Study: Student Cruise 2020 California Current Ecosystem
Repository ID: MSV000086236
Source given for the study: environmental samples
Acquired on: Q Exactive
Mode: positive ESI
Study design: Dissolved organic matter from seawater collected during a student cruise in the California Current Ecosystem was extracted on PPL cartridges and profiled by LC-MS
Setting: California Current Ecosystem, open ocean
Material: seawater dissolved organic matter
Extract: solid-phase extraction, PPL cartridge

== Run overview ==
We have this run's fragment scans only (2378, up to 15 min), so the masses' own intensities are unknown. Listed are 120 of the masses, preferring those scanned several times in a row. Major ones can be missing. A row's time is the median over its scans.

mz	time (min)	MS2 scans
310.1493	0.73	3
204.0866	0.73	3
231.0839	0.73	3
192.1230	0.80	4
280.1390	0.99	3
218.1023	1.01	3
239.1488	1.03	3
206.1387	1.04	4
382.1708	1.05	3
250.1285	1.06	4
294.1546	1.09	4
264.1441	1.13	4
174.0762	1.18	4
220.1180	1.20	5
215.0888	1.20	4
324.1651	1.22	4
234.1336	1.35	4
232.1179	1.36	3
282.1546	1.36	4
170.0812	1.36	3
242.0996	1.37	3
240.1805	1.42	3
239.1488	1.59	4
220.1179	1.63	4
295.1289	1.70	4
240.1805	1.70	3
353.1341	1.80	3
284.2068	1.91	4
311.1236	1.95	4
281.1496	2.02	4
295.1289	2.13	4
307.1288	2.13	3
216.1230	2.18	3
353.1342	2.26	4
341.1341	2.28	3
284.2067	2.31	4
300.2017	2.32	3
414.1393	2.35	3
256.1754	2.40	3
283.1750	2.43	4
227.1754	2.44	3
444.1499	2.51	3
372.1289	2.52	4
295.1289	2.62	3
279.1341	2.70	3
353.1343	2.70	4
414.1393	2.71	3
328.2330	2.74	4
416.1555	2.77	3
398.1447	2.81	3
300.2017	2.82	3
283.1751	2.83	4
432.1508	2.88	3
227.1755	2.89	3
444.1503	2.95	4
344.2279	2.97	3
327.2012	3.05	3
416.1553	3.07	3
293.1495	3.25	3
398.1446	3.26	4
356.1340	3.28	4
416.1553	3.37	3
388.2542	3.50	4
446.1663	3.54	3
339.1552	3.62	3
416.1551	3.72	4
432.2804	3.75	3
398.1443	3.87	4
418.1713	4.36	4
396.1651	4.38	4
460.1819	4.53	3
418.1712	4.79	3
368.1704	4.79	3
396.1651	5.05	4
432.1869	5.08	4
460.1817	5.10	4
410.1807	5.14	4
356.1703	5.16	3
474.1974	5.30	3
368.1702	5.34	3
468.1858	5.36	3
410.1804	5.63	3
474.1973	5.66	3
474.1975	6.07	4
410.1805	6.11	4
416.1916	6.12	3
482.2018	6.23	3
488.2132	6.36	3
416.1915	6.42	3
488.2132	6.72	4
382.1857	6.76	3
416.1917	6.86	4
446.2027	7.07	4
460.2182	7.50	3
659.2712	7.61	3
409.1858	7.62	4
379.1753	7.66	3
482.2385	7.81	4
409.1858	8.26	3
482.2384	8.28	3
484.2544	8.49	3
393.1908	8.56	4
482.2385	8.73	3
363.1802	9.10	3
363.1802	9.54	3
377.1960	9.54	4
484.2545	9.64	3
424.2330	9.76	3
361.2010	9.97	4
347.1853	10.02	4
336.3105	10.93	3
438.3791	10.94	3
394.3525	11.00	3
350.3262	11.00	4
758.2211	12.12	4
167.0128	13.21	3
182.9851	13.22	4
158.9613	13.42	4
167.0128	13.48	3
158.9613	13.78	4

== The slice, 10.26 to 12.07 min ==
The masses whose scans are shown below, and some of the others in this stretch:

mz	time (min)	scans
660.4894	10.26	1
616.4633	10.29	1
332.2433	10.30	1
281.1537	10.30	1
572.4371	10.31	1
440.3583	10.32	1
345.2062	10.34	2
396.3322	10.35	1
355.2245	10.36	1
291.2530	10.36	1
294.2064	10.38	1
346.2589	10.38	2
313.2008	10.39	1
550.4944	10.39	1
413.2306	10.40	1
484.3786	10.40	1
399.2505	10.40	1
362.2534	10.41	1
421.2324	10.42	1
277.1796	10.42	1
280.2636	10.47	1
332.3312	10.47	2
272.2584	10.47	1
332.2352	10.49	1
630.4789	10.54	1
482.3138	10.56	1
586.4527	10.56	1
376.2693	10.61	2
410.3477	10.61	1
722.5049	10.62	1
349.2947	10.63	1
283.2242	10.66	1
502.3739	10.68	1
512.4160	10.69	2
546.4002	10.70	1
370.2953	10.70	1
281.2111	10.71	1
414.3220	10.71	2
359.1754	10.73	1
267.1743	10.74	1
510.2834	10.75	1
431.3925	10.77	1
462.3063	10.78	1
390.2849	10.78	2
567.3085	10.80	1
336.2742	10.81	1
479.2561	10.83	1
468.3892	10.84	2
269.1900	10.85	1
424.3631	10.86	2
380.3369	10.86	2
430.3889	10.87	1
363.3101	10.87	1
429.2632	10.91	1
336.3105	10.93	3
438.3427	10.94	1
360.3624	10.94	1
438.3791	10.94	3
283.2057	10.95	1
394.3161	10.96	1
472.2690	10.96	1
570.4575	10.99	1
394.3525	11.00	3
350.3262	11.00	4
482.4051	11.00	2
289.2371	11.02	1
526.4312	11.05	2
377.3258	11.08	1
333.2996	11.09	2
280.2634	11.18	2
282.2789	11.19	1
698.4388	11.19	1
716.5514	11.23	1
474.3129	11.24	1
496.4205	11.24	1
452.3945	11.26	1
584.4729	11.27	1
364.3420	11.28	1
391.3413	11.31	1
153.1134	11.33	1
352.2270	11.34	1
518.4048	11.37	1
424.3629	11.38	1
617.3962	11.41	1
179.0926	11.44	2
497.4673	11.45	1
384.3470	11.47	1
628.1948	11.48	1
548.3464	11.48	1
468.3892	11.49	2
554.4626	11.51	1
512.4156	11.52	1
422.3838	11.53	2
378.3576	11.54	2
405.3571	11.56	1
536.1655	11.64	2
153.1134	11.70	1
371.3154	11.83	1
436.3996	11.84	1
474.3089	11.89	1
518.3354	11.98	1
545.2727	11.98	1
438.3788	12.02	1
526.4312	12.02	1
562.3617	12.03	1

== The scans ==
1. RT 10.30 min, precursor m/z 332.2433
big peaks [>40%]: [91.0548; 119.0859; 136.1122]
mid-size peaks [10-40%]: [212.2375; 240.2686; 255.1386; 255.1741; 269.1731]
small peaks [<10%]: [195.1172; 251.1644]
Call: Composition C17H34NO5+; not identified further. A better scan would help confirm this. Estimated probability 0.97.
Assigned peaks:
  91.0548 C7H7+
  119.0859 C9H11+
  212.2375 C14H30N+
  251.1644 C15H23O3+

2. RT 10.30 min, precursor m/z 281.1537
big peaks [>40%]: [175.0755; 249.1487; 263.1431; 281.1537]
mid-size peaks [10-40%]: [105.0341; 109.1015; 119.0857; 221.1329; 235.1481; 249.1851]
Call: C19H21O2+; most likely C19H20O2 as [M+H]+. No structure assigned. Estimated probability 0.84.
Assigned peaks:
  105.0341 C7H5O+
  109.1015 C8H13+
  119.0857 C9H11+
  175.0755 C11H11O2+
  221.1329 C17H17+ (C2H4O2 lost)
  235.1481 C18H19+ (CH2O2 lost)
  263.1431 C19H19O+ (H2O lost)
  281.1537 C19H21O2+ precursor

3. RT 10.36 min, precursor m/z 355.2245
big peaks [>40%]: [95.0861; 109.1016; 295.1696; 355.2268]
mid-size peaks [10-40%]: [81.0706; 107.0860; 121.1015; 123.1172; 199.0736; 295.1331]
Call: Best ion formula, uncertain: C21H32NaO3+. Estimated probability 0.54.
Assigned peaks:
  81.0706 C6H9+
  95.0861 C7H11+
  107.0860 C8H11+
  109.1016 C8H13+
  121.1015 C9H13+
  123.1172 C9H15+
  199.0736 C11H12NaO2+
  355.2268 C21H32NaO3+ precursor

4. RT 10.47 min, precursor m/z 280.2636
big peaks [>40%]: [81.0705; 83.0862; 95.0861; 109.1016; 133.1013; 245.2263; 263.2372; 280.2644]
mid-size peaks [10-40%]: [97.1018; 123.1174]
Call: Probably FA 18:2 amide, C18H33NO, as [M+H]+. Estimated probability 0.79.
Assigned peaks:
  81.0705 C6H9+
  83.0862 C6H11+
  95.0861 C7H11+
  97.1018 C7H13+
  109.1016 C8H13+
  123.1174 C9H15+
  133.1013 C10H13+
  245.2263 C18H29+ (H2O + NH3 lost)
  263.2372 C18H31O+ (NH3 lost)
  280.2644 C18H34NO+ precursor

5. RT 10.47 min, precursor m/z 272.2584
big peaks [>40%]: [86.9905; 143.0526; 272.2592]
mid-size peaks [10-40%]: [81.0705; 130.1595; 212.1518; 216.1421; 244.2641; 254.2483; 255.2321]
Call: Composition C16H34NO2+; not identified further.

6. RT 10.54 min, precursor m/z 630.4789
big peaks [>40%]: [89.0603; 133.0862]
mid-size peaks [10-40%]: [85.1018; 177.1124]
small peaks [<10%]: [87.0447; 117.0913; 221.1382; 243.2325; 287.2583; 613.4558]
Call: Tentatively CCCCCCCCCCCOCCOCCOCCOCCOCCOCCOCCOCCOCCOCCO or a related isomer (C31H64O11, [M+NH4]+). Estimated probability 0.58.
Assigned peaks:
  85.1018 C6H13+
  87.0447 C4H7O2+
  89.0603 C4H9O2+
  117.0913 C6H13O2+
  133.0862 C6H13O3+
  177.1124 C8H17O4+
  243.2325 C15H31O2+
  287.2583 C17H35O3+
  613.4558 C31H65O11+ (NH3 lost)

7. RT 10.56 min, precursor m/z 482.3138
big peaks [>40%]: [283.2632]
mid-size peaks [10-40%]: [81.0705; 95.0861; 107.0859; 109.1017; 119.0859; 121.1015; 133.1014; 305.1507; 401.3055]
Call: Fragments with one fitting formula: 133.1014 C10H13+, 121.1015 C9H13+, 119.0859 C9H11+, 109.1017 C8H13+, 107.0859 C8H11+, 95.0861 C7H11+, 81.0705 C6H9+.

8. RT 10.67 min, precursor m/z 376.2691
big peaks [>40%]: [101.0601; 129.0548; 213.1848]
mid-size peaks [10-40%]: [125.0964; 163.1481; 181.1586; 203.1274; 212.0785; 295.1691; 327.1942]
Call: C19H38NO6+; most likely C19H34O6 as [M+NH4]+. No structure assigned. Estimated probability 0.97.
Assigned peaks:
  101.0601 C5H9O2+
  125.0964 C8H13O+
  129.0548 C6H9O3+
  163.1481 C12H19+
  181.1586 C12H21O+
  213.1848 C13H25O2+

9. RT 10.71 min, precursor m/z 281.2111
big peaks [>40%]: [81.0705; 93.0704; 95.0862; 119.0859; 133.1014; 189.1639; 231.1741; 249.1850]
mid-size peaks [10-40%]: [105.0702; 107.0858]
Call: Composition C17H29O3+; not identified further. Estimated probability 1.00.
Assigned peaks:
  81.0705 C6H9+
  93.0704 C7H9+
  95.0862 C7H11+
  105.0702 C8H9+
  107.0858 C8H11+
  119.0859 C9H11+
  133.1014 C10H13+
  189.1639 C14H21+ (C3H8O3 lost)
  249.1850 C16H25O2+ (CH4O lost)

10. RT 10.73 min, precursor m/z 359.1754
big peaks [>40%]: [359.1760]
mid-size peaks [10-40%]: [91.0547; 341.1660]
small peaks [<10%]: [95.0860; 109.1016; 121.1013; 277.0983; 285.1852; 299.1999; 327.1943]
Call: Precursor loses H2O to 341.1660. Fragments with one fitting formula: 121.1013 C9H13+, 109.1016 C8H13+, 95.0860 C7H11+, 91.0547 C7H7+.

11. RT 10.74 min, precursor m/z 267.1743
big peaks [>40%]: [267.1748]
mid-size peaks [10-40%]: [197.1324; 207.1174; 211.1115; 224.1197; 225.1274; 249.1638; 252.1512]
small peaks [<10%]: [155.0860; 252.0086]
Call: Composition C19H23O+; not identified further. Estimated probability 1.00.
Assigned peaks:
  155.0860 C12H11+
  197.1324 C15H17+ (C4H6O lost)
  207.1174 C16H15+ (C3H8O lost)
  211.1115 C15H15O+ (C4H8 lost)
  224.1197 C16H16O+•
  225.1274 C16H17O+ (C3H6 lost)
  249.1638 C19H21+ (H2O lost)
  252.1512 C18H20O+•
  267.1748 C19H23O+ precursor

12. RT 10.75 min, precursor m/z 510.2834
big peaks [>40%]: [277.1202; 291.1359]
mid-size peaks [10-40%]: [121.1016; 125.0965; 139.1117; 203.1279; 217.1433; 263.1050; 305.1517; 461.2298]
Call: Fragments with one fitting formula: 125.0965 C8H13O+, 121.1016 C9H13+. Tentative formulas, best first: C23H45NO9P+ 0.29.

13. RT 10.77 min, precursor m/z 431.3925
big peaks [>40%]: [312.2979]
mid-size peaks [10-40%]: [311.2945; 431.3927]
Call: Best ion formula, uncertain: C25H52NO4+. The selected precursor is its M+1 isotope peak.

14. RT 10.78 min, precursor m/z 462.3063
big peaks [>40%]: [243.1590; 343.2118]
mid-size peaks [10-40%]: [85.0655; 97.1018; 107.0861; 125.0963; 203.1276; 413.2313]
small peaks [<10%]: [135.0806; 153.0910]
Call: C23H44NO8+; most likely C23H40O8 as [M+NH4]+. No structure assigned. Estimated probability 0.97.
Assigned peaks:
  85.0655 C5H9O+
  97.1018 C7H13+
  107.0861 C8H11+
  125.0963 C8H13O+
  135.0806 C9H11O+
  153.0910 C9H13O2+
  203.1276 C10H19O4+
  243.1590 C13H23O4+
  343.2118 C18H31O6+

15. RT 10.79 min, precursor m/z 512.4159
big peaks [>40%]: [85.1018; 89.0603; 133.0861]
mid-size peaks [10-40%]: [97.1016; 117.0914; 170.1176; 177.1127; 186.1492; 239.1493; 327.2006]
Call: Composition C26H58NO8+; not identified further. Estimated probability 0.99. Class: Organooxygen compounds.
Assigned peaks:
  85.1018 C6H13+
  89.0603 C4H9O2+
  97.1016 C7H13+
  117.0914 C6H13O2+
  133.0861 C6H13O3+
  170.1176 C9H16NO2+
  177.1127 C8H17O4+
  186.1492 C10H20NO2+
  239.1493 C10H23O6+

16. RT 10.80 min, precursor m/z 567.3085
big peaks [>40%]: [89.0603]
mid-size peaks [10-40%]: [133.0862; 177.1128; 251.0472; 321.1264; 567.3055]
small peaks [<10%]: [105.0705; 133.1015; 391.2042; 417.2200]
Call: Fragments with one fitting formula: 133.0862 C6H13O3+, 89.0603 C4H9O2+.

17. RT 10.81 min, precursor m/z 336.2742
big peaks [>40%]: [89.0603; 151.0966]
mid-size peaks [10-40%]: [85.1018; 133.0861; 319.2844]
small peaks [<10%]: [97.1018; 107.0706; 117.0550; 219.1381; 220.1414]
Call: Composition C17H38NO5+; not identified further. Estimated probability 0.99.
Assigned peaks:
  85.1018 C6H13+
  107.0706 C4H11O3+
  117.0550 C5H9O3+
  151.0966 C6H15O4+

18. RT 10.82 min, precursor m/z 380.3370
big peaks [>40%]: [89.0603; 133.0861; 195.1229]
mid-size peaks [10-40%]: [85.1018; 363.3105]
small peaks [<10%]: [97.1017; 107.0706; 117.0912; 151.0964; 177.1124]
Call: [M+NH4]+ of C20H42O5; probably 3,6,9,12-Tetraoxatetracosan-1-ol, CCCCCCCCCCCCOCCOCCOCCOCCO or a near isomer. Estimated probability 0.83. Class: Organooxygen compounds.
Assigned peaks:
  85.1018 C6H13+
  107.0706 C4H11O3+
  151.0964 C6H15O4+
  195.1229 C8H19O5+
  363.3105 C20H43O5+ (NH3 lost)

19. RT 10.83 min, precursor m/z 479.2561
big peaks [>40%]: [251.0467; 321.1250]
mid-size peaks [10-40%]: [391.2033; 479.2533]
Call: Tentative formulas, best first: C26H40O6P+ 0.27.

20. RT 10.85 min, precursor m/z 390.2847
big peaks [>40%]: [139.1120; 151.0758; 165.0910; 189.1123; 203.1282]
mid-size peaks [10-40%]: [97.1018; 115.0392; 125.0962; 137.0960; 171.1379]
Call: Composition C20H40NO6+; not identified further. Estimated probability 0.99. Class: Fatty Acyls.
Assigned peaks:
  97.1018 C7H13+
  115.0392 C5H7O3+
  125.0962 C8H13O+
  137.0960 C9H13O+
  139.1120 C9H15O+
  151.0758 C9H11O2+
  165.0910 C10H13O2+
  171.1379 C10H19O2+
  189.1123 C9H17O4+
  203.1282 C10H19O4+

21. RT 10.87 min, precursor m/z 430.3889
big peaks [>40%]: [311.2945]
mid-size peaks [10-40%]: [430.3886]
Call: Composition C25H52NO4+; not identified further. Estimated probability 0.93.
Assigned peaks:
  311.2945 C20H39O2+
  430.3886 C25H52NO4+ precursor

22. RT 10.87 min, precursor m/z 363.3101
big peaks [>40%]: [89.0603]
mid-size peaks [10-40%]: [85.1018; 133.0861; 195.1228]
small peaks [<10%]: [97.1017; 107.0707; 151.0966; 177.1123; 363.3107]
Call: Appears at about the same time as scan 18, and the two masses fit one molecule, C20H42O5, as [M+NH4]+ there and [M+H]+ here. So this ion is probably C20H43O5+.
Assigned peaks:
  85.1018 C6H13+
  107.0707 C4H11O3+
  151.0966 C6H15O4+
  195.1228 C8H19O5+
  363.3107 C20H43O5+ precursor

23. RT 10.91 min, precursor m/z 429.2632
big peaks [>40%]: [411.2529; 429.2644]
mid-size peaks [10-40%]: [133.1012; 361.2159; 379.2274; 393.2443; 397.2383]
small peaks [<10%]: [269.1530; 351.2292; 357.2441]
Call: Composition C26H37O5+; not identified further. Estimated probability 0.99.
Assigned peaks:
  133.1012 C10H13+
  357.2441 C23H33O3+ (C3H4O2 lost)
  379.2274 C25H31O3+
  393.2443 C26H33O3+ (2 H2O lost)
  397.2383 C25H33O4+ (CH4O lost)
  411.2529 C26H35O4+ (H2O lost)
  429.2644 C26H37O5+ precursor

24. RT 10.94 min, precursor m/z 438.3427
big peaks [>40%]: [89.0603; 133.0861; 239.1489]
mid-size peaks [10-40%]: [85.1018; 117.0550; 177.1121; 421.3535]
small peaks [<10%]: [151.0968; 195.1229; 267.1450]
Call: Best ion formula, uncertain: C22H48NO7+. Estimated probability 0.53.
Assigned peaks:
  85.1018 C6H13+
  89.0603 C4H9O2+
  117.0550 C5H9O3+
  133.0861 C6H13O3+
  177.1121 C8H17O4+
  195.1229 C8H19O5+
  239.1489 C10H23O6+
  267.1450 C11H23O7+

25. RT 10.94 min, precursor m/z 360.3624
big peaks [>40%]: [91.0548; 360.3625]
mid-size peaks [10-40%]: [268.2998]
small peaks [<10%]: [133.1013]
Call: Composition C25H46N+; not identified further. Estimated probability 1.00.
Assigned peaks:
  91.0548 C7H7+
  268.2998 C18H38N+ (C7H8 lost)
  360.3625 C25H46N+ precursor

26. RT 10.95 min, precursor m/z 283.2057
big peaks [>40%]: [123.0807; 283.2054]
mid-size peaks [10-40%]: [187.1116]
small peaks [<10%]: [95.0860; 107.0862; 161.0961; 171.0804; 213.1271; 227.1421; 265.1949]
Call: Composition C20H27O+; not identified further. Estimated probability 1.00.
Assigned peaks:
  95.0860 C7H11+
  107.0862 C8H11+
  123.0807 C8H11O+
  161.0961 C11H13O+
  171.0804 C12H11O+
  187.1116 C13H15O+ (C7H12 lost)
  213.1271 C15H17O+ (C5H10 lost)
  283.2054 C20H27O+ precursor

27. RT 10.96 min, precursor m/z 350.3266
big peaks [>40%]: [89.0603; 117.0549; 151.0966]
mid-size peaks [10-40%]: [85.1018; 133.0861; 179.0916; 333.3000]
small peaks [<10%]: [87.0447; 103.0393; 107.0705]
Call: C19H44NO4+; most likely C19H40O4 as [M+NH4]+. No structure assigned. Estimated probability 0.99.
Chance of each structure for C19H40O4 [M+NH4]+:
  2-[2-(2-tridecoxyethoxy)ethoxy]ethanol, CCCCCCCCCCCCCOCCOCCOCCO 0.48
  other 0.52
Assigned peaks:
  85.1018 C6H13+
  87.0447 C4H7O2+
  107.0705 C4H11O3+
  117.0549 C5H9O3+
  151.0966 C6H15O4+
  333.3000 C19H41O4+ (NH3 lost)

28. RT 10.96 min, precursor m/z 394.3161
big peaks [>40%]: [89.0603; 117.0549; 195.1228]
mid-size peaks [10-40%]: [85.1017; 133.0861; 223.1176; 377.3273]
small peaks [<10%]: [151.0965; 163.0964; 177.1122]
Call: C20H44NO6+; most likely C20H40O6 as [M+NH4]+. No structure assigned. Estimated probability 0.99.
Chance of each structure for C20H40O6 [M+NH4]+:
  CCCCCCCCCCCOCCOCCOCCOCC(=O)OC (in silico) 0.12
  other 0.88
Assigned peaks:
  85.1017 C6H13+
  89.0603 C4H9O2+
  117.0549 C5H9O3+
  133.0861 C6H13O3+
  151.0965 C6H15O4+
  163.0964 C7H15O4+
  177.1122 C8H17O4+
  195.1228 C8H19O5+
  223.1176 C9H19O6+

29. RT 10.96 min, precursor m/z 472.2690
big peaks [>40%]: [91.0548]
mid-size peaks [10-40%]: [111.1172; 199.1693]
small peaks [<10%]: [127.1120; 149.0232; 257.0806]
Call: Composition C27H38NO6+; not identified further. Estimated probability 1.00.
Assigned peaks:
  91.0548 C7H7+
  111.1172 C8H15+
  199.1693 C12H23O2+

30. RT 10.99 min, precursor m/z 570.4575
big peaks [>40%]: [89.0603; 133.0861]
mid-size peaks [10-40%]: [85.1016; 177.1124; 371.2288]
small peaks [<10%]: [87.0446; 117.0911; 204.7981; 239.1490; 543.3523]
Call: C29H64NO9+; most likely C29H60O9 as [M+NH4]+. No structure assigned. Estimated probability 0.93.
Chance of each structure for C29H60O9 [M+NH4]+:
  CCCCCCCCCCCC(C)OCCOCCOCCOCCOCCOCCOCCOCCO 0.26
  CCCCCCCCCCCCCOCCOCCOCCOCCOCCOCCOCCOCCO 0.14
  CCCCCCCCCCC(CC)OCCOCCOCCOCCOCCOCCOCCOCCO (in silico) 0.04
  CCCCCCC(CCCCCC)OCCOCCOCCOCCOCCOCCOCCOCCO (in silico) 0.03
  other 0.53
Assigned peaks:
  85.1016 C6H13+
  87.0446 C4H7O2+
  89.0603 C4H9O2+
  117.0911 C6H13O2+
  133.0861 C6H13O3+
  177.1124 C8H17O4+
  239.1490 C10H23O6+
  371.2288 C16H35O9+

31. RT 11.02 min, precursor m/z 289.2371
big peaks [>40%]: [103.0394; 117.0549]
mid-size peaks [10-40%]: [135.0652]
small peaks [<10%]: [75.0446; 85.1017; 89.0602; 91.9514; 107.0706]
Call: C16H33O4+; most likely C16H32O4 as [M+H]+. No structure assigned. Estimated probability 0.96.
Assigned peaks:
  85.1017 C6H13+
  103.0394 C4H7O3+
  117.0549 C5H9O3+
  135.0652 C5H11O4+

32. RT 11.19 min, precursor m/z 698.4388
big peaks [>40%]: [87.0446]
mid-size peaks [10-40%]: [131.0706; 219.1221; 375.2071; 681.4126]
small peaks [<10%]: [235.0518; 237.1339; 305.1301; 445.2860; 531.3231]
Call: Fragments with one fitting formula: 131.0706 C6H11O3+, 87.0446 C4H7O2+.

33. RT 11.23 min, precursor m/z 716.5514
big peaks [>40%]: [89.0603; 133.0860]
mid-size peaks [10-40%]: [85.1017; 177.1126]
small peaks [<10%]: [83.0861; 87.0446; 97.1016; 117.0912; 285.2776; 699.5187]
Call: Tentatively CCCCCCCCCCCCCCOCCOCCOCCOCCOCCOCCOCCOCCOCCOCCOCCO or a related isomer (C36H74O12, [M+NH4]+). Estimated probability 0.54. Class: Organooxygen compounds.
Assigned peaks:
  85.1017 C6H13+
  87.0446 C4H7O2+
  89.0603 C4H9O2+
  97.1016 C7H13+
  117.0912 C6H13O2+
  133.0860 C6H13O3+
  177.1126 C8H17O4+

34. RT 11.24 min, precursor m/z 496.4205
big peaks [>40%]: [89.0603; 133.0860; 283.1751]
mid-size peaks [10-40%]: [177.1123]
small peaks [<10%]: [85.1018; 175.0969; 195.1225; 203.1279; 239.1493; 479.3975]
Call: C26H58NO7+; most likely C26H54O7 as [M+NH4]+. No structure assigned. Estimated probability 0.90. Class: Organooxygen compounds.
Assigned peaks:
  85.1018 C6H13+
  175.0969 C8H15O4+
  195.1225 C8H19O5+
  203.1279 C10H19O4+
  239.1493 C10H23O6+
  283.1751 C12H27O7+

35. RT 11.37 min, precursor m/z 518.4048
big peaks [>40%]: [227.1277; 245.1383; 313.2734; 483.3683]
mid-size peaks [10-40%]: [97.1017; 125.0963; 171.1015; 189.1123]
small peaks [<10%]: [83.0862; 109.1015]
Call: Best ion formula, uncertain: C28H56NO7+.
Assigned peaks:
  83.0862 C6H11+
  97.1017 C7H13+
  109.1015 C8H13+
  125.0963 C8H13O+
  171.1015 C9H15O3+
  189.1123 C9H17O4+
  227.1277 C12H19O4+
  245.1383 C12H21O5+
  483.3683 C28H51O6+ (H2O + NH3 lost)

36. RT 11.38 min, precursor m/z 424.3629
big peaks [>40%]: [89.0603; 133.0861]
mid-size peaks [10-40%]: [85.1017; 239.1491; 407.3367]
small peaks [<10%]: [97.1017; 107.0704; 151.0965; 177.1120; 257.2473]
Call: [M+NH4]+ of C22H46O6: Laureth-5, CCCCCCCCCCCCOCCOCCOCCOCCOCCO, or an isomer much like it. Estimated probability 0.95. Class: Organooxygen compounds.
Chance of each structure for C22H46O6 [M+NH4]+:
  Laureth-5, CCCCCCCCCCCCOCCOCCOCCOCCOCCO 0.41
  other 0.59
Assigned peaks:
  85.1017 C6H13+
  151.0965 C6H15O4+
  239.1491 C10H23O6+
  407.3367 C22H47O6+ (NH3 lost)

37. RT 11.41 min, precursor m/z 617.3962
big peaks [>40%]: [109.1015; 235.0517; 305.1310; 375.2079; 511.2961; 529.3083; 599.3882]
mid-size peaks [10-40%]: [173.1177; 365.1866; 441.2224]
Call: Precursor loses H2O to 599.3882. Fragments with one fitting formula: 173.1177 C9H17O3+, 109.1015 C8H13+.

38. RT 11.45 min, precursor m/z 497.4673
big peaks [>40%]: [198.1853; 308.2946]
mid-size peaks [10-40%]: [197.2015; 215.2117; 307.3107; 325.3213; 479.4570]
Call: C30H61N2O3+; most likely C30H60N2O3 as [M+H]+. No structure assigned. Estimated probability 0.98. Class: Fatty Acyls.
Chance of each structure for C30H60N2O3 [M+H]+:
  N-[2-(decanoylamino)ethyl]-12-hydroxyoctadecanamide, CCCCCCCCCC(=O)NCCNC(=O)CCCCCCCCCCC(O)CCCCCC 0.48
  other 0.52
Assigned peaks:
  197.2015 C12H25N2+
  198.1853 C12H24NO+
  215.2117 C12H27N2O+
  307.3107 C20H39N2+
  325.3213 C20H41N2O+
  479.4570 C30H59N2O2+ (H2O lost)

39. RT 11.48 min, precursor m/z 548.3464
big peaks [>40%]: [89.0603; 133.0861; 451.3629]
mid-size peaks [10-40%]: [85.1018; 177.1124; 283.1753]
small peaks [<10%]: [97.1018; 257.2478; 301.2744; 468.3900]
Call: Tentatively CCCCCCCCCCCCOCCOCCOCCOCCOCCOCCOS(=O)(=O)O or a related isomer (C24H50O10S, [M+NH4]+). Estimated probability 0.70.
Assigned peaks:
  85.1018 C6H13+
  89.0603 C4H9O2+
  97.1018 C7H13+
  133.0861 C6H13O3+
  177.1124 C8H17O4+
  257.2478 C16H33O2+
  283.1753 C12H27O7+
  301.2744 C18H37O3+
  451.3629 C24H51O7+ (H3NO3S lost)

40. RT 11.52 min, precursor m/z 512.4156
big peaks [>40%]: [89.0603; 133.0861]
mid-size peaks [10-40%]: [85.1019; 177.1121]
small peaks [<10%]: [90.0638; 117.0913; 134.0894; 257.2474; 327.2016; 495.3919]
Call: Tentatively Dodecylheptaglycol, CCCCCCCCCCCCOCCOCCOCCOCCOCCOCCOCCO or a related isomer (C26H54O8, [M+NH4]+). Estimated probability 0.70. Class: Organooxygen compounds.
Assigned peaks:
  85.1019 C6H13+
  89.0603 C4H9O2+
  117.0913 C6H13O2+
  133.0861 C6H13O3+
  177.1121 C8H17O4+
  257.2474 C16H33O2+
  327.2016 C14H31O8+
  495.3919 C26H55O8+ (NH3 lost)

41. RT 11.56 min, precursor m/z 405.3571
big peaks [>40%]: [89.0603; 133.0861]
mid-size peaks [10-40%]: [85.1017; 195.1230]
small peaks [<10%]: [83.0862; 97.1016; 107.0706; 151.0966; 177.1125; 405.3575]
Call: Composition C23H49O5+; not identified further. Estimated probability 1.00. Class: Organooxygen compounds.
Assigned peaks:
  85.1017 C6H13+
  97.1016 C7H13+
  107.0706 C4H11O3+
  151.0966 C6H15O4+
  195.1230 C8H19O5+
  405.3575 C23H49O5+ precursor

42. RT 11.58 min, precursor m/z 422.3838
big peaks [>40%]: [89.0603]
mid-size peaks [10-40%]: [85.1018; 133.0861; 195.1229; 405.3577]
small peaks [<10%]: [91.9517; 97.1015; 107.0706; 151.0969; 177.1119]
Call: Tentatively 2-[2-[2-(2-pentadecoxyethoxy)ethoxy]ethoxy]ethanol, CCCCCCCCCCCCCCCOCCOCCOCCOCCO or a related isomer (C23H48O5, [M+NH4]+). Estimated probability 0.52.
Assigned peaks:
  85.1018 C6H13+
  107.0706 C4H11O3+
  151.0969 C6H15O4+
  195.1229 C8H19O5+
  405.3577 C23H49O5+ (NH3 lost)

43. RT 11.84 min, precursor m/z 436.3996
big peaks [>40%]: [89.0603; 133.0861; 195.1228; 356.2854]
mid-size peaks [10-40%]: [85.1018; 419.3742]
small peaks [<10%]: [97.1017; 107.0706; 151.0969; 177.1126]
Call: C24H54NO5+; most likely C24H50O5 as [M+NH4]+. No structure assigned. Estimated probability 0.99.
Chance of each structure for C24H50O5 [M+NH4]+:
  2-[2-[2-(2-hexadecoxyethoxy)ethoxy]ethoxy]ethanol, CCCCCCCCCCCCCCCCOCCOCCOCCOCCO 0.45
  other 0.55
Assigned peaks:
  85.1018 C6H13+
  97.1017 C7H13+
  107.0706 C4H11O3+
  151.0969 C6H15O4+
  195.1228 C8H19O5+
  419.3742 C24H51O5+ (NH3 lost)

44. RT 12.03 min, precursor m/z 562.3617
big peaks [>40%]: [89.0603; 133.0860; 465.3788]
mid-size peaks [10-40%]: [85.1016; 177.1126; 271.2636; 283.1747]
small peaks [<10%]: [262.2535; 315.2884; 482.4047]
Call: C25H56NO10S+; most likely C25H52O10S as [M+NH4]+. No structure assigned. Estimated probability 0.92.
Chance of each structure for C25H52O10S [M+NH4]+:
  CCCCCCCCCCCCCOCCOCCOCCOCCOCCOCCOS(=O)(=O)O 0.47
  other 0.53
Assigned peaks:
  85.1016 C6H13+
  89.0603 C4H9O2+
  133.0860 C6H13O3+
  177.1126 C8H17O4+
  262.2535 C18H32N+
  271.2636 C17H35O2+
  465.3788 C25H53O7+ (H3NO3S lost)

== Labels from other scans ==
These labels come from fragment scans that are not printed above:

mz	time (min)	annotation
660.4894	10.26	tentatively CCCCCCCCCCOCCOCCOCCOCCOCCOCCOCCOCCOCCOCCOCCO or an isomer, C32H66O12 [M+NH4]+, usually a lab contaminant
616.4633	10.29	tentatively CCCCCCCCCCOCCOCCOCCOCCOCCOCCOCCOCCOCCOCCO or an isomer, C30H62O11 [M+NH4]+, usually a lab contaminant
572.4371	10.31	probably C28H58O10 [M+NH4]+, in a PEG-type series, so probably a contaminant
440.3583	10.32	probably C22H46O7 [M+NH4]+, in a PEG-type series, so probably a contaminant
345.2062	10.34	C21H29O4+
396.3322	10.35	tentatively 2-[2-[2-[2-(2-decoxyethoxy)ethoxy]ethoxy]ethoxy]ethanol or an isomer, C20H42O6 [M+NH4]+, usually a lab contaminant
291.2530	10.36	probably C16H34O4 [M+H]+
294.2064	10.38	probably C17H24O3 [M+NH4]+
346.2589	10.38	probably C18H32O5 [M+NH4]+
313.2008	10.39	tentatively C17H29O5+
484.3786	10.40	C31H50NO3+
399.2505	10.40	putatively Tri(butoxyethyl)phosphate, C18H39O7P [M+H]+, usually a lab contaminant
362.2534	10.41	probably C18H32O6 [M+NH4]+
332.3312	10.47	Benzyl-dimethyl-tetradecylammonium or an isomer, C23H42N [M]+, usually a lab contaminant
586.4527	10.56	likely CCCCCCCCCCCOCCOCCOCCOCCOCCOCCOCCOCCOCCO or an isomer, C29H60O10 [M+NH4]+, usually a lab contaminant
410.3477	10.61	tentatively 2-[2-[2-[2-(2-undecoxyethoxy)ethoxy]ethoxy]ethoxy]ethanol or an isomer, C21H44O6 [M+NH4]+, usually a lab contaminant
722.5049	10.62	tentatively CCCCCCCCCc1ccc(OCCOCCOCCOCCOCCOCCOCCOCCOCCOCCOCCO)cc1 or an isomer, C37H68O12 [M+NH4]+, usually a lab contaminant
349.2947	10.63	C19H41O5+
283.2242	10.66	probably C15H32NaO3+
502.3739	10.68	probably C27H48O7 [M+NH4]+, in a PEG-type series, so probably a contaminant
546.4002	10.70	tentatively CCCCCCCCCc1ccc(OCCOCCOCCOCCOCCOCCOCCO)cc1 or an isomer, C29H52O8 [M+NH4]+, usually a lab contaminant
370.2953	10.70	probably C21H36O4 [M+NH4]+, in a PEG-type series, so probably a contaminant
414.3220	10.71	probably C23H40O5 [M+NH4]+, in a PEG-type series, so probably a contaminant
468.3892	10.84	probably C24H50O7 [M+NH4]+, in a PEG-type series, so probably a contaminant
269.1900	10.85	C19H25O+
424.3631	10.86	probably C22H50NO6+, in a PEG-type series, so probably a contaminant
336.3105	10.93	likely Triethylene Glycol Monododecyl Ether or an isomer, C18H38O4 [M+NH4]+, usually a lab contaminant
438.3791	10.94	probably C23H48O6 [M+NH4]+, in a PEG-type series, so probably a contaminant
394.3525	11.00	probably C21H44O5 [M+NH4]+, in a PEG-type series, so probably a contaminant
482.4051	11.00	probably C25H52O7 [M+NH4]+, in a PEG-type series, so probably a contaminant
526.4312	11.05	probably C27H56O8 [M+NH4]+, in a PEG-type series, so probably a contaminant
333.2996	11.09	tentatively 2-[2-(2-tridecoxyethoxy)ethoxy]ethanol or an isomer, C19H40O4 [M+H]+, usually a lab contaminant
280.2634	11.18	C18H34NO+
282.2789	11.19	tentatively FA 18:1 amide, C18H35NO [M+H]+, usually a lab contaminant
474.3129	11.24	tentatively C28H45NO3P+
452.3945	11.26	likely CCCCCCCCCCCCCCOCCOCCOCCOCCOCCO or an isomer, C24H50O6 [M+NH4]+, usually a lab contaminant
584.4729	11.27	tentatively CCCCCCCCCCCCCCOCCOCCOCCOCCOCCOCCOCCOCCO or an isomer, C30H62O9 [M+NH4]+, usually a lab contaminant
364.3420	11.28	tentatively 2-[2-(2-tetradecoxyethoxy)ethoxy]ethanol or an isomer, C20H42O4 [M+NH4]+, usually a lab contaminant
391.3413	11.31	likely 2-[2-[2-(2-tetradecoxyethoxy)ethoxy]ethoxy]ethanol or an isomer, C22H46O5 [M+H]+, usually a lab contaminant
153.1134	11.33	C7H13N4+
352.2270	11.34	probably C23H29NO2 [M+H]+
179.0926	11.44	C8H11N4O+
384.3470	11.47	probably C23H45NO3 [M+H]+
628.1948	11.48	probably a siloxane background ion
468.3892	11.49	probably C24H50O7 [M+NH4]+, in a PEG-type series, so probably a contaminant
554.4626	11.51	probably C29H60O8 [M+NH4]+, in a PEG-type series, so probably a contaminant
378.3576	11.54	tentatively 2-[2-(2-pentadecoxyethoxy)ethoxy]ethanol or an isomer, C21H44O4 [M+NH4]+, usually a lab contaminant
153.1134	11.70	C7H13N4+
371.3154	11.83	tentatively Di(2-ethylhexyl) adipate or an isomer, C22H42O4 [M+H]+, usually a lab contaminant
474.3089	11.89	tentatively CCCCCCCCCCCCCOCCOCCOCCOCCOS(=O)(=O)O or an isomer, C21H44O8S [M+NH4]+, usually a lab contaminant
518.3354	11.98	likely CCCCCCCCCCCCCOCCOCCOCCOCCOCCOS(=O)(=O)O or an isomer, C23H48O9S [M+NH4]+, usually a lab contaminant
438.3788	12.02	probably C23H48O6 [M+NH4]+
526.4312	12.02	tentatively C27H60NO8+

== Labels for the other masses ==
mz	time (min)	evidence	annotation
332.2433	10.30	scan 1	probably C17H34NO5+
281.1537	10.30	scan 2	probably C19H20O2 [M+H]+
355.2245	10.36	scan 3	tentatively C21H32NaO3+
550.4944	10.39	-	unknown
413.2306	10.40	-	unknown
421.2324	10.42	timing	probably [M+Na]+ of the molecule that gives 399.2505 (putatively Tri(butoxyethyl)phosphate), usually a lab contaminant
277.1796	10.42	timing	probably [M+H]+ of the molecule that gives 294.2064 (C17H24O3)
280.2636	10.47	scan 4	likely FA 18:2 amide, C18H33NO [M+H]+
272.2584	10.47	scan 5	probably C16H34NO2+
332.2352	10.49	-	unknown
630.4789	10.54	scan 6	tentatively CCCCCCCCCCCOCCOCCOCCOCCOCCOCCOCCOCCOCCOCCO or an isomer, C31H64O11 [M+NH4]+, usually a lab contaminant
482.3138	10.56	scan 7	unknown
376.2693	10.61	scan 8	probably C19H34O6 [M+NH4]+
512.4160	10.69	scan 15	C26H58NO8+, in a PEG-type series, so probably a contaminant
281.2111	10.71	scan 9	C17H29O3+
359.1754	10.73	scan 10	unknown
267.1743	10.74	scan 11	C19H23O+
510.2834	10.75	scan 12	unknown
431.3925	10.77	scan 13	perhaps an isotope peak of C25H52NO4+
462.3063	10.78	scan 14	probably C23H40O8 [M+NH4]+
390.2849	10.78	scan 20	C20H40NO6+
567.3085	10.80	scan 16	unknown
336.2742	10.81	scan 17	C17H38NO5+
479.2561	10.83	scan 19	unknown
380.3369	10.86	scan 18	likely 3,6,9,12-Tetraoxatetracosan-1-ol or an isomer, C20H42O5 [M+NH4]+, usually a lab contaminant
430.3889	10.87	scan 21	C25H52NO4+
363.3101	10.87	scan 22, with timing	probably [M+H]+ of the molecule that gives 380.3369 (likely 3,6,9,12-Tetraoxatetracosan-1-ol or an isomer), usually a lab contaminant
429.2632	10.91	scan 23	C26H37O5+
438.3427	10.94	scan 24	tentatively C22H48NO7+
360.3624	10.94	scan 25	C25H46N+
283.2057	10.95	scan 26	C20H27O+
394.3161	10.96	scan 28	probably C20H40O6 [M+NH4]+
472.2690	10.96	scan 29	C27H38NO6+
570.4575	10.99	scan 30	probably C29H60O9 [M+NH4]+, in a PEG-type series, so probably a contaminant
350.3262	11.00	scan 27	probably C19H40O4 [M+NH4]+, in a PEG-type series, so probably a contaminant
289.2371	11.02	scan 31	probably C16H32O4 [M+H]+
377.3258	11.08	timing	probably [M+H]+ of the molecule that gives 394.3525 (C21H44O5), in a PEG-type series, so probably a contaminant
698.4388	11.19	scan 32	unknown
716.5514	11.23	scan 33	tentatively CCCCCCCCCCCCCCOCCOCCOCCOCCOCCOCCOCCOCCOCCOCCOCCO or an isomer, C36H74O12 [M+NH4]+, usually a lab contaminant
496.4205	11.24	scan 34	probably C26H54O7 [M+NH4]+, in a PEG-type series, so probably a contaminant
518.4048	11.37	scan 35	tentatively C28H56NO7+
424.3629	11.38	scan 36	Laureth-5 or an isomer, C22H46O6 [M+NH4]+, usually a lab contaminant
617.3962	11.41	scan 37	unknown
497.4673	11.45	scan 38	probably C30H60N2O3 [M+H]+
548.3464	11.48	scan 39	tentatively CCCCCCCCCCCCOCCOCCOCCOCCOCCOCCOS(=O)(=O)O or an isomer, C24H50O10S [M+NH4]+, usually a lab contaminant
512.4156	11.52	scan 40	tentatively Dodecylheptaglycol or an isomer, C26H54O8 [M+NH4]+, usually a lab contaminant
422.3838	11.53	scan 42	tentatively 2-[2-[2-(2-pentadecoxyethoxy)ethoxy]ethoxy]ethanol or an isomer, C23H48O5 [M+NH4]+, usually a lab contaminant
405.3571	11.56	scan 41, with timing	probably [M+H]+ of the molecule that gives 422.3838 (C23H48O5), usually a lab contaminant
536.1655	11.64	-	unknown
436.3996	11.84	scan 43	probably C24H50O5 [M+NH4]+
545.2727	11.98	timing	probably [M+2Na-H]+ of the molecule that gives 518.3354 (likely CCCCCCCCCCCCCOCCOCCOCCOCCOCCOS(=O)(=O)O or an isomer), usually a lab contaminant
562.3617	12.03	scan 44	probably C25H52O10S [M+NH4]+

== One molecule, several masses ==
- At 10.38 min, 2 masses probably come from one molecule, C17H24O3: 294.2064 [M+NH4]+ and 277.1796 [M+H]+.
- At 10.40 min, 2 masses probably come from one molecule, putatively Tri(butoxyethyl)phosphate (C18H39O7P), usually a lab contaminant: 399.2505 [M+H]+ and 421.2324 [M+Na]+.
- At 10.86 min, 2 masses probably come from one molecule, likely 3,6,9,12-Tetraoxatetracosan-1-ol or an isomer (C20H42O5), usually a lab contaminant: 380.3369 [M+NH4]+ and 363.3101 [M+H]+.
- At 11.00 min, 2 masses probably come from one molecule, C21H44O5, in a PEG-type series, so probably a contaminant: 394.3525 [M+NH4]+ and 377.3258 [M+H]+.
- At 11.53 min, 2 masses probably come from one molecule, tentatively 2-[2-[2-(2-pentadecoxyethoxy)ethoxy]ethoxy]ethanol or an isomer (C23H48O5), usually a lab contaminant: 422.3838 [M+NH4]+ and 405.3571 [M+H]+.
- At 11.98 min, 2 masses probably come from one molecule, likely CCCCCCCCCCCCCOCCOCCOCCOCCOCCOS(=O)(=O)O or an isomer (C23H48O9S), usually a lab contaminant: 518.3354 [M+NH4]+ and 545.2727 [M+2Na-H]+.